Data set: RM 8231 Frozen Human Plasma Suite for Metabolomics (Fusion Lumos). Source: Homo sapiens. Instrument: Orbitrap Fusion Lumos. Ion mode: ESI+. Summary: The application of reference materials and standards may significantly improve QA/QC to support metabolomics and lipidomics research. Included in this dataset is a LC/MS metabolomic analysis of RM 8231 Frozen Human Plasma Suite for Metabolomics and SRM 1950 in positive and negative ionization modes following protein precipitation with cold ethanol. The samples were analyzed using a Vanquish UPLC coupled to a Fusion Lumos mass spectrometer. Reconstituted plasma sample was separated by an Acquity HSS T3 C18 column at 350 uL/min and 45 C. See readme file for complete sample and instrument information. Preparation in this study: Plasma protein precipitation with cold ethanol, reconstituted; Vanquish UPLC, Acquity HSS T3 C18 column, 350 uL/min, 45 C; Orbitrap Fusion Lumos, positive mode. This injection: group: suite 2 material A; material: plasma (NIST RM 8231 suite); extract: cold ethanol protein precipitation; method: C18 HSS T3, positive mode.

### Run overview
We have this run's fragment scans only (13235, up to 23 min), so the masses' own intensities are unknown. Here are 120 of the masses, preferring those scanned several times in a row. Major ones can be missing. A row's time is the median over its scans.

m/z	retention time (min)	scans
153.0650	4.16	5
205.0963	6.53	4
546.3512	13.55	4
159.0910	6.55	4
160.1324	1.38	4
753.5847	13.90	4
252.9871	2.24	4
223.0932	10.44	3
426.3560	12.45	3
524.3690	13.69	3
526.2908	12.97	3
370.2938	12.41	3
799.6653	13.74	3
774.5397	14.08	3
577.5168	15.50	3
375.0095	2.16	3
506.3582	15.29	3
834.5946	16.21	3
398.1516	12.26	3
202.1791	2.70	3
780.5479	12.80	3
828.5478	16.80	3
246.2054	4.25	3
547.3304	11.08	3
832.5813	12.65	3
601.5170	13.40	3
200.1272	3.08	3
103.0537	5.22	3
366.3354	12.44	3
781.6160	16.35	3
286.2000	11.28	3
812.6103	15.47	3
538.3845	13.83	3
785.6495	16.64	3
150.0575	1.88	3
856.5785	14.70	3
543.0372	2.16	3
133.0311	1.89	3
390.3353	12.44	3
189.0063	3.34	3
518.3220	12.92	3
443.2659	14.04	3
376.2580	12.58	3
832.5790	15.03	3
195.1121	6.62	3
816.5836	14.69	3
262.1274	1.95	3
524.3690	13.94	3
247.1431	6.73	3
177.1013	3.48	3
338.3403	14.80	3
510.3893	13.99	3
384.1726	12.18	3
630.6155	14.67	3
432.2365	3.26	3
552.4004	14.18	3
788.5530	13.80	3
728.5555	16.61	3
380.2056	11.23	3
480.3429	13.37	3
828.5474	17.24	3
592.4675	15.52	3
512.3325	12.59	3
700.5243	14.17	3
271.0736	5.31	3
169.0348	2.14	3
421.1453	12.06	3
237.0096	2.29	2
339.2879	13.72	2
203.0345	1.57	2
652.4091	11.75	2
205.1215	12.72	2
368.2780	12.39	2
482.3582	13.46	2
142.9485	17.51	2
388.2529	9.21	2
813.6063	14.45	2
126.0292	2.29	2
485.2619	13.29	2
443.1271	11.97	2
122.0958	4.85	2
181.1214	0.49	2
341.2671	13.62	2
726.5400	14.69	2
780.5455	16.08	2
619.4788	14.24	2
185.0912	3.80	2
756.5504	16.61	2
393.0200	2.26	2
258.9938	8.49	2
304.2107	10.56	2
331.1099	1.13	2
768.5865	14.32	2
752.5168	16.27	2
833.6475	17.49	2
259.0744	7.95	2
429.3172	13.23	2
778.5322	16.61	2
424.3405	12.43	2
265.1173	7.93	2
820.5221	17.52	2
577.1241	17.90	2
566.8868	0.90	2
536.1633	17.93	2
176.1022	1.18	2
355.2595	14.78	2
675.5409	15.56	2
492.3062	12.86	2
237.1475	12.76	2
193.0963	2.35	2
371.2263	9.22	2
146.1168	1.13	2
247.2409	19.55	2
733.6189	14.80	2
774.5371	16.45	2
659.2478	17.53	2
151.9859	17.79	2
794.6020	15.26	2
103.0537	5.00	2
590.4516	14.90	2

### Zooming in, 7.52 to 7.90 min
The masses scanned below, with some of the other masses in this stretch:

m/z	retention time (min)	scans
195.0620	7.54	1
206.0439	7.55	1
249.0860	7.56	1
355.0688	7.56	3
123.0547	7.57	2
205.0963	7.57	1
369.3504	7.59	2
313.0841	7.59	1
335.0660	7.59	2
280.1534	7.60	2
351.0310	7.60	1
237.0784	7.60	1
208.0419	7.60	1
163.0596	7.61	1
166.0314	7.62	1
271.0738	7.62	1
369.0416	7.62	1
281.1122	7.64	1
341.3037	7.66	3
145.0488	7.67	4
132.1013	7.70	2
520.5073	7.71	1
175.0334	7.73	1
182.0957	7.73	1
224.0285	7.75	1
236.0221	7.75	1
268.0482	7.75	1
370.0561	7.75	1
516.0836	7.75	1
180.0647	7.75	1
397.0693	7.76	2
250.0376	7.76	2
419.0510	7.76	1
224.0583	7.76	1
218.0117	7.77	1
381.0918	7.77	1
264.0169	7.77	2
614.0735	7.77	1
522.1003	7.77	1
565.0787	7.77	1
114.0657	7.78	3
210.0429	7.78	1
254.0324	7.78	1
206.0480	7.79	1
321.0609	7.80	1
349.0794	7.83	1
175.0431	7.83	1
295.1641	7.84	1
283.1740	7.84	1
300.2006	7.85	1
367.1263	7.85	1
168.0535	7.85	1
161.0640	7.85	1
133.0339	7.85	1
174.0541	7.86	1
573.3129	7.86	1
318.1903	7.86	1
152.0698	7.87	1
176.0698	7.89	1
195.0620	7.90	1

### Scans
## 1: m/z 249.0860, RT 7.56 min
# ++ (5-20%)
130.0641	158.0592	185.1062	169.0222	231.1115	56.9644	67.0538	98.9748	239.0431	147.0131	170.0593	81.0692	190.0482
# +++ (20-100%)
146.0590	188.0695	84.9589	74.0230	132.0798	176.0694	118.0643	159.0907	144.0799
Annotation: Ion C12H13N2O4+, likely [M+H]+ of C12H12N2O4; structure open. Confidence 0.98.
Peak formulas, by exact mass:
67.0538 C5H7+
74.0230 C2H4NO2+
81.0692 C6H9+
118.0643 C8H8N+
130.0641 C9H8N+
132.0798 C9H10N+
144.0799 C10H10N+
146.0590 C9H8NO+
158.0592 C10H8NO+ (loss of C2H5NO3)
159.0907 C10H11N2+ (loss of C2H2O4)
169.0222 C6H5N2O4+ (loss of C6H8)
170.0593 C11H8NO+ (loss of CH5NO3)
176.0694 C10H10NO2+ (loss of C2H3NO2)
188.0695 C11H10NO2+ (loss of CH3NO2)
190.0482 C10H8NO3+ (loss of C2H5NO)
Candidates for C12H12N2O4 [M+H]+, with the chance of each:
2-(carboxyamino)-3-(1H-indol-3-yl)propanoic acid, O=C(O)NC(Cc1c[nH]c2ccccc12)C(=O)O: 0.21
3-(2-amino-2-carboxyethyl)indole-1-carboxylic acid, NC(Cc1cn(C(=O)O)c2ccccc12)C(=O)O: 0.04
other: 0.75

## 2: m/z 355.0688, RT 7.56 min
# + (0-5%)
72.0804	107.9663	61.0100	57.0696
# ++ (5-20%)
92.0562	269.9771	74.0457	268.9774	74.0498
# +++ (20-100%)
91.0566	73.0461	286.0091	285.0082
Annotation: Reads as metal adduct ion. A better scan would help confirm this. Confidence 0.95.

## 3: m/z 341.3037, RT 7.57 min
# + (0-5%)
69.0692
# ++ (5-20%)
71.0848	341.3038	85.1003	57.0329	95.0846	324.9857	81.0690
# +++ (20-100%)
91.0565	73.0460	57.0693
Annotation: Ion formula C21H41O3+; adduct and structure open. A better scan would help confirm this. Much of the strong signal is not assigned to this ion.

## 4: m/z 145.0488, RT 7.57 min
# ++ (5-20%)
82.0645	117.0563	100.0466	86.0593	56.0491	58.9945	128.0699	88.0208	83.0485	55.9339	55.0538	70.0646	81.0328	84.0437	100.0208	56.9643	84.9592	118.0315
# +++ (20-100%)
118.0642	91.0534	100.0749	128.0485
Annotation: Tentative composition C6H9O4+. Much of the strong signal is not assigned to this ion.

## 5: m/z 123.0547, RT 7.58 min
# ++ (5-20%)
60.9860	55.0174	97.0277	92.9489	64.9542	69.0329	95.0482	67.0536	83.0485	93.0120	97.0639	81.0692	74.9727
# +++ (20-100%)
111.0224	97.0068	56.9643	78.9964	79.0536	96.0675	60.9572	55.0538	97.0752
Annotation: Ion formula C6H7N2O+; adduct and structure open. A better scan would help confirm this. Much of the strong signal is not assigned to this ion.

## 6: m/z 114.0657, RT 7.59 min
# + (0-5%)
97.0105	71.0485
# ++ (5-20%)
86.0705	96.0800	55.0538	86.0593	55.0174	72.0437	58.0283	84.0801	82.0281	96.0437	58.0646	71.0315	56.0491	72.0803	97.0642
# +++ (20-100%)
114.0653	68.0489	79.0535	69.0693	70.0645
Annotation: Ion C4H8N3O+, likely [M+H]+ of C4H7N3O; structure open.

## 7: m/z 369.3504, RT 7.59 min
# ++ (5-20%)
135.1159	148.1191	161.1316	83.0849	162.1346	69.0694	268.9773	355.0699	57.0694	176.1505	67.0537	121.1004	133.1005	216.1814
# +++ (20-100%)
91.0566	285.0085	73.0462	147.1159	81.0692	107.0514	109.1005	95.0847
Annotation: Ion formula C27H45+; adduct and structure open. A better scan would help confirm this. Much of the strong signal is not assigned to this ion.

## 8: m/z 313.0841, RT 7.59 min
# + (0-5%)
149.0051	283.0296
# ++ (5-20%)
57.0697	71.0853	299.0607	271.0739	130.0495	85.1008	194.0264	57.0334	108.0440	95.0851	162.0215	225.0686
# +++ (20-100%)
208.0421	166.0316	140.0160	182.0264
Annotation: [M+H]+ of C13H16N2O5S, probably Acetaminophen mercapturate, CC(=O)Nc1ccc(O)c(SCC(NC(C)=O)C(=O)O)c1. Confidence 0.73. Class: Carboxylic acids and derivatives.
Peak formulas, by exact mass:
57.0334 C3H5O+
57.0697 C4H9+
71.0853 C5H11+
85.1008 C6H13+
95.0851 C7H11+
108.0440 C6H6NO+
130.0495 C5H8NO3+
140.0160 C6H6NOS+
149.0051 C8H5OS+
162.0215 C5H8NO3S+
166.0316 C8H8NOS+
182.0264 C8H8NO2S+
194.0264 C9H8NO2S+
208.0421 C10H10NO2S+
Candidates for C13H16N2O5S [M+H]+, with the chance of each:
Acetaminophen mercapturate, CC(=O)Nc1ccc(O)c(SCC(NC(C)=O)C(=O)O)c1: 0.73
other: 0.27

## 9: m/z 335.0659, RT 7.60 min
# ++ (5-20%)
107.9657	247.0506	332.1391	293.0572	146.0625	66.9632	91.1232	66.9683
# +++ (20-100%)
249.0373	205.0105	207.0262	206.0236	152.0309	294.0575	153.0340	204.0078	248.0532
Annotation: Appears at about the same time as scan 8, and the two masses fit one molecule, C13H16N2O5S, as [M+H]+ there and [M+Na]+ here. [M+Na]+ of C13H16N2O5S; best candidate, uncertain: Acetaminophen mercapturate, CC(=O)Nc1ccc(O)c(SCC(NC(C)=O)C(=O)O)c1. Confidence 0.54. Class: Carboxylic acids and derivatives.
Peak formulas, by exact mass:
146.0625 C6H12NOS+
152.0309 C5H7NNaO3+
153.0340 C6H10NaOS+
204.0078 C8H7NNaO2S+
206.0236 C8H9NNaO2S+
248.0532 C12H10NO5+
293.0572 C13H13N2O4S+
Candidates for C13H16N2O5S [M+Na]+, with the chance of each:
Acetaminophen mercapturate, CC(=O)Nc1ccc(O)c(SCC(NC(C)=O)C(=O)O)c1: 0.54
other: 0.46

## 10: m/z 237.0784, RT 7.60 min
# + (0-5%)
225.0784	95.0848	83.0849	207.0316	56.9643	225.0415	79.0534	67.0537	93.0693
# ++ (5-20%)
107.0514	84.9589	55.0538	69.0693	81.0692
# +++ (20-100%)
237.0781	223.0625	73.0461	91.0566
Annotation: Reads as siloxane background ion. Confidence 0.95.

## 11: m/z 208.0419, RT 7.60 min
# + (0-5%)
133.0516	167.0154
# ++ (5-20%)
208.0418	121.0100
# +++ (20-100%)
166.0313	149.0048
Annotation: Ion formula C10H10NO2S+; adduct and structure open. Confidence 1.00.
Peak formulas, by exact mass:
121.0100 C7H5S+ (loss of C3H5NO2)
149.0048 C8H5OS+ (loss of C2H5NO)
166.0313 C8H8NOS+ (loss of C2H2O)
167.0154 C8H7O2S+ (loss of C2H3N)
208.0418 C10H10NO2S+ precursor

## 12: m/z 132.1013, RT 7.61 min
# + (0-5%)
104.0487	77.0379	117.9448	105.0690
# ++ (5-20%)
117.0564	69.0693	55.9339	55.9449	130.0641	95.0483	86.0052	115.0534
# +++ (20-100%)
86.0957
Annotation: Tentatively Isoleucine, CCC(C)C(N)C(=O)O or a related isomer (C6H13NO2, [M+H]+). Confidence 0.53. Class: Carboxylic acids and derivatives.
Peak formulas, by exact mass:
69.0693 C5H9+ (loss of CH5NO2)
86.0957 C5H12N+ (loss of CH2O2)

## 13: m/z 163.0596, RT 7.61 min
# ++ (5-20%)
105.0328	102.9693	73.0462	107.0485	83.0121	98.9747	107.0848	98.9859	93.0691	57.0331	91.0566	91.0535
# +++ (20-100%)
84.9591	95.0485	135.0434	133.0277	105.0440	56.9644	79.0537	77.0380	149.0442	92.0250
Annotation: Tentative composition C6H11O5+.

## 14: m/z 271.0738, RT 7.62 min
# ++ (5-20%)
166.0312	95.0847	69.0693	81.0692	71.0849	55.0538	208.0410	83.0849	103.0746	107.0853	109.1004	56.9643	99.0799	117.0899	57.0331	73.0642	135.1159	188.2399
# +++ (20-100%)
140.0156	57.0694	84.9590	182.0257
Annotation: Tentatively 3-(Cystein-S-yl)paracetamol, CC(=O)Nc1ccc(O)c(SCC(N)C(=O)O)c1 or a related isomer (C11H14N2O4S, [M+H]+). Confidence 0.52. Class: Carboxylic acids and derivatives.
Peak formulas, by exact mass:
55.0538 C4H7+
57.0331 C3H5O+
57.0694 C4H9+
69.0693 C5H9+
71.0849 C5H11+
73.0642 C4H9O+
81.0692 C6H9+
83.0849 C6H11+
95.0847 C7H11+
99.0799 C6H11O+
103.0746 C5H11O2+
107.0853 C8H11+
109.1004 C8H13+
135.1159 C10H15+
140.0156 C6H6NOS+
166.0312 C8H8NOS+
182.0257 C8H8NO2S+ (loss of C3H7NO2)
208.0410 C10H10NO2S+ (loss of CH5NO2)
Candidates for C11H14N2O4S [M+H]+, with the chance of each:
3-(Cystein-S-yl)paracetamol, CC(=O)Nc1ccc(O)c(SCC(N)C(=O)O)c1: 0.33
CC(=O)Nc1ccc(O)cc1SCC(N)C(=O)O: 0.06
other: 0.61

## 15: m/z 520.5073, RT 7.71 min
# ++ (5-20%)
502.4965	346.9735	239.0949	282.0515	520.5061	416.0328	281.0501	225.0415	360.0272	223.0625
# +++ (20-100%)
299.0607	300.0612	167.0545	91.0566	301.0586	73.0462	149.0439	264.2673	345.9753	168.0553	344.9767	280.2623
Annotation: Neutral losses: H2O to 502.4965.

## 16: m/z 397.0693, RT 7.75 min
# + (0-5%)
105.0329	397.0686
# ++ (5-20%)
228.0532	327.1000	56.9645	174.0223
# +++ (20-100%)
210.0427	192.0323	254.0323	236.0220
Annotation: Tentative formulas, best first: C18H19Cl2N2O4+, score 0.12.

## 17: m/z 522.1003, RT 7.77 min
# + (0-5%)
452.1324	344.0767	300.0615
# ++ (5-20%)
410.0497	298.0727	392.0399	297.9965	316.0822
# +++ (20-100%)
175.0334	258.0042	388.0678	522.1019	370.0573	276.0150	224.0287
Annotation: Tentative formulas, best first: C18H24N3O13S+, score 0.08.

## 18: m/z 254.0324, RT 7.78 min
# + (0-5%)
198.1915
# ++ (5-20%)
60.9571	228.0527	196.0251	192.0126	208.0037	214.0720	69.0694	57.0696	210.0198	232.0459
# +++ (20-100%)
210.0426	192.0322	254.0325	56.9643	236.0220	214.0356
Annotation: Reads as calcium adduct ion (CaC10H11N2O2Na+). Confidence 0.61.

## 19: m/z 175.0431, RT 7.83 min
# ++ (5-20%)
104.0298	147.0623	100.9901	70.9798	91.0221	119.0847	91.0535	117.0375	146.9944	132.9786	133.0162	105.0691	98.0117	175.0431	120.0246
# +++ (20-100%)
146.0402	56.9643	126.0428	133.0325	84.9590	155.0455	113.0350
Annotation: Neutral losses: C2H2O to 133.0325.

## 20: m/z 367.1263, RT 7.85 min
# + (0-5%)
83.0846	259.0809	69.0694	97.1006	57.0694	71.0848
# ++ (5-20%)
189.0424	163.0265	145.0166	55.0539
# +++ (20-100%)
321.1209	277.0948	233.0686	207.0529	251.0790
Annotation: Neutral losses: CH2O2 to 321.1209. Low-mass fragments fit 55.0539 C4H7+. Tentative formulas, best first: C12H23N4O7S+, score 0.29; C16H25NaO6P+, score 0.12.

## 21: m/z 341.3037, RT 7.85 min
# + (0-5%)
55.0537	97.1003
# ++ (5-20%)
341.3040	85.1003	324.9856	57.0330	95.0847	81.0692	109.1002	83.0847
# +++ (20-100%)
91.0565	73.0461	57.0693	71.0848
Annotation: Ion formula C21H41O3+; adduct and structure open. A better scan would help confirm this. Much of the strong signal is not assigned to this ion.

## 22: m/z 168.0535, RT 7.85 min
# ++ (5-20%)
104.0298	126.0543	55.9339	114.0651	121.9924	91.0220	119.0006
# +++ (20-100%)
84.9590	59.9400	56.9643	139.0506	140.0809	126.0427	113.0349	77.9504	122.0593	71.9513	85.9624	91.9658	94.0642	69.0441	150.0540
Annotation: Neutral losses: C2H2O to 126.0427. Low-mass fragments fit 126.0543 C6H8NO2+, 122.0593 C7H8NO+, 94.0642 C6H8N+.

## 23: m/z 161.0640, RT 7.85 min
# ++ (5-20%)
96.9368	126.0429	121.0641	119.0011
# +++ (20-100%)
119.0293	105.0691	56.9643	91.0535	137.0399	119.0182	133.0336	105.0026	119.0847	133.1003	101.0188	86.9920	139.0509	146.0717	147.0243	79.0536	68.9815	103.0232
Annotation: No annotation.

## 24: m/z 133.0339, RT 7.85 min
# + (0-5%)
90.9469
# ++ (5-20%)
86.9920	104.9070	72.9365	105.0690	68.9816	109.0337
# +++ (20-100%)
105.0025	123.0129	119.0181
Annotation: Reads as magnesium adduct ion (MgC3H9O4+). Confidence 0.97.

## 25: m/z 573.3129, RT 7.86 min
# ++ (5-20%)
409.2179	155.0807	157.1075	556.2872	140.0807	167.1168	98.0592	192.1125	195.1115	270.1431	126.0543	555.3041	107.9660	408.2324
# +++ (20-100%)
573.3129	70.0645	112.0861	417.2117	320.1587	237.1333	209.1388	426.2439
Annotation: Tentatively NC(N)=NCCCC(N)C(=O)N1CCCC1C(=O)N1CCCC1C(=O)NCC(=O)NC(Cc1ccccc1)C(=O)O or a related isomer (C27H40N8O6, [M+H]+). Confidence 0.63.
Peak formulas, by exact mass:
70.0645 C4H8N+
98.0592 C5H8NO+
112.0861 C5H10N3+
126.0543 C6H8NO2+
140.0807 C6H10N3O+
155.0807 C7H11N2O2+
157.1075 C6H13N4O+
167.1168 C9H15N2O+
192.1125 C10H14N3O+
195.1115 C10H15N2O2+
209.1388 C10H17N4O+
237.1333 C11H17N4O2+
270.1431 C12H20N3O4+
408.2324 C18H30N7O4+
573.3129 C27H41N8O6+ precursor

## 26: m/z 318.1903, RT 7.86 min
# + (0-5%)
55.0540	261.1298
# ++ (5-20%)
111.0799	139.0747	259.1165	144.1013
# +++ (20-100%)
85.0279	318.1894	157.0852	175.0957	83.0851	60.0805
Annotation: Tentatively the lipid CAR 8:1;O2 (C15H27NO6, [M+H]+). Confidence 0.53.
Peak formulas, by exact mass:
55.0540 C4H7+
60.0805 C3H10N+
83.0851 C6H11+
85.0279 C4H5O2+
111.0799 C7H11O+
139.0747 C8H11O2+
144.1013 C7H14NO2+
157.0852 C8H13O3+
175.0957 C8H15O4+
259.1165 C12H19O6+ (loss of C3H9N)
318.1894 C15H28NO6+ precursor

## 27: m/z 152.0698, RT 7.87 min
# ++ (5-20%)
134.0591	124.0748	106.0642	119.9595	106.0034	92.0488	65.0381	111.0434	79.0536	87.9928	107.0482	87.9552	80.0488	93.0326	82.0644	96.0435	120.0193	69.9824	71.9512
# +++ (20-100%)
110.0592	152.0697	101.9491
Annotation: Ion C8H10NO2+, likely [M+H]+ of C8H9NO2; structure open. Confidence 0.85.
Peak formulas, by exact mass:
65.0381 C5H5+ (loss of C3H5NO2)
79.0536 C6H7+ (loss of C2H3NO2)
80.0488 C5H6N+ (loss of C3H4O2)
82.0644 C5H8N+ (loss of C3H2O2)
92.0488 C6H6N+ (loss of C2H4O2)
93.0326 C6H5O+ (loss of C2H5NO)
96.0435 C5H6NO+ (loss of C3H4O)
106.0642 C7H8N+ (loss of CH2O2)
107.0482 C7H7O+ (loss of CH3NO)
110.0592 C6H8NO+ (loss of C2H2O)
111.0434 C6H7O2+ (loss of C2H3N)
124.0748 C7H10NO+ (loss of CO)
134.0591 C8H8NO+ (loss of H2O)
152.0697 C8H10NO2+ precursor
Candidates for C8H9NO2 [M+H]+, with the chance of each:
Acetaminophen, CC(=O)Nc1ccc(O)cc1: 0.46
2-Acetamidophenol, CC(=O)Nc1ccccc1O: 0.04
N-[(E)-2-(furan-3-yl)ethenyl]acetamide, CC(=O)NC=Cc1ccoc1: 0.03
2-acetyl-2-azabicyclo[2.2.1]hept-5-en-3-one, CC(=O)N1C(=O)C2C=CC1C2: 0.03
other: 0.44

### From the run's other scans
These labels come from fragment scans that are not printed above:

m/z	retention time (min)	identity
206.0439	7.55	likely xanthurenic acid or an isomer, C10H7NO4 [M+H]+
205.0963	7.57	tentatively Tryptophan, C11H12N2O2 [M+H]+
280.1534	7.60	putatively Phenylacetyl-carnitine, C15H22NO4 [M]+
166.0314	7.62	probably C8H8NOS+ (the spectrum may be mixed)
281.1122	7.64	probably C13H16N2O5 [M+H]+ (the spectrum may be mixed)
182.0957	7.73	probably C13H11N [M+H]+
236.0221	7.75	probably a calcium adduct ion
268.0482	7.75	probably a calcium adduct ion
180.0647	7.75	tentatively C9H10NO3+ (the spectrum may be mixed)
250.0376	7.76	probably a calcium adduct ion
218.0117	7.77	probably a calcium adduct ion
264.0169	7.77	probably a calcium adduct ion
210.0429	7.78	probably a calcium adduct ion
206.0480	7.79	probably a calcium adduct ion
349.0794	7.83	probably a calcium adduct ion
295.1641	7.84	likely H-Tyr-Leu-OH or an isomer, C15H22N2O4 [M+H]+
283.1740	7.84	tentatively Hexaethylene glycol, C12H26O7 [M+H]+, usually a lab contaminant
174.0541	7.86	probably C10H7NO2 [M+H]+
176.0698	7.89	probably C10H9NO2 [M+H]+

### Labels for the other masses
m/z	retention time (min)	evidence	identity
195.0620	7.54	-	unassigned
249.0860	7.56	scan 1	probably C12H12N2O4 [M+H]+
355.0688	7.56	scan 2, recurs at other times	probably a metal adduct ion (perhaps background, or a peak's tail)
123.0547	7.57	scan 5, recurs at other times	probably C6H7N2O+ (the spectrum may be mixed) (perhaps background, or a peak's tail)
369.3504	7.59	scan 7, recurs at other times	probably C27H45+ (the spectrum may be mixed) (perhaps background, or a peak's tail)
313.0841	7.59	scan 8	likely Acetaminophen mercapturate, C13H16N2O5S [M+H]+
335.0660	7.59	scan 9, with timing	probably [M+Na]+ of the molecule that gives 313.0841 (likely Acetaminophen mercapturate)
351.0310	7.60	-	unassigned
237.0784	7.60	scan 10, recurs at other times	probably a siloxane background ion (perhaps background, or a peak's tail)
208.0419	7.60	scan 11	C10H10NO2S+
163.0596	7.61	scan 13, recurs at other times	tentatively C6H11O5+ (perhaps background, or a peak's tail)
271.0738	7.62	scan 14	tentatively 3-(Cystein-S-yl)paracetamol or an isomer, C11H14N2O4S [M+H]+
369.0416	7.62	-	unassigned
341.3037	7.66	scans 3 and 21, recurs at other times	probably C21H41O3+ (the spectrum may be mixed) (perhaps background, or a peak's tail)
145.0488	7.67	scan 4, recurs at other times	tentatively C6H9O4+ (the spectrum may be mixed) (perhaps background, or a peak's tail)
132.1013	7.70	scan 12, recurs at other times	tentatively Isoleucine or an isomer, C6H13NO2 [M+H]+ (perhaps background, or a peak's tail)
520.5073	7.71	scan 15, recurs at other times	unassigned (perhaps background, or a peak's tail)
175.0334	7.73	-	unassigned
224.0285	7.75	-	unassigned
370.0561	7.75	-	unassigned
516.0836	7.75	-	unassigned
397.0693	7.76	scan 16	unassigned
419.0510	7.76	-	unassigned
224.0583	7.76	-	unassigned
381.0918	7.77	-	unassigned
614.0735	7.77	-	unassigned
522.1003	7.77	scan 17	unassigned
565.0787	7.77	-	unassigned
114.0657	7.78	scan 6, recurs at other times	probably C4H7N3O [M+H]+ (perhaps background, or a peak's tail)
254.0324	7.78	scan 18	probably a calcium adduct ion
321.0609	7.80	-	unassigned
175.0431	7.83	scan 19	unassigned
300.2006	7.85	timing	probably [M+NH4]+ of the molecule that gives 283.1740 (tentatively Hexaethylene glycol), usually a lab contaminant
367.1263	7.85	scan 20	unassigned
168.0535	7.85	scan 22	unassigned
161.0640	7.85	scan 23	unassigned
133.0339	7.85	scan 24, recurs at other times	probably a magnesium adduct ion (perhaps background, or a peak's tail)
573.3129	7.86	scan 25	tentatively NC(N)=NCCCC(N)C(=O)N1CCCC1C(=O)N1CCCC1C(=O)NCC(=O)NC(Cc1ccccc1)C(=O)O or an isomer, C27H40N8O6 [M+H]+
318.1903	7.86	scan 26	tentatively CAR 8:1;O2, C15H27NO6 [M+H]+
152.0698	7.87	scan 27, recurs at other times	probably C8H9NO2 [M+H]+ (perhaps background, or a peak's tail)
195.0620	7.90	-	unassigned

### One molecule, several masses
- At 7.59 min, 2 masses probably come from one molecule, likely Acetaminophen mercapturate (C13H16N2O5S): 313.0841 [M+H]+ and 335.0660 [M+Na]+.
- At 7.84 min, 2 masses probably come from one molecule, tentatively Hexaethylene glycol (C12H26O7), usually a lab contaminant: 283.1740 [M+H]+ and 300.2006 [M+NH4]+.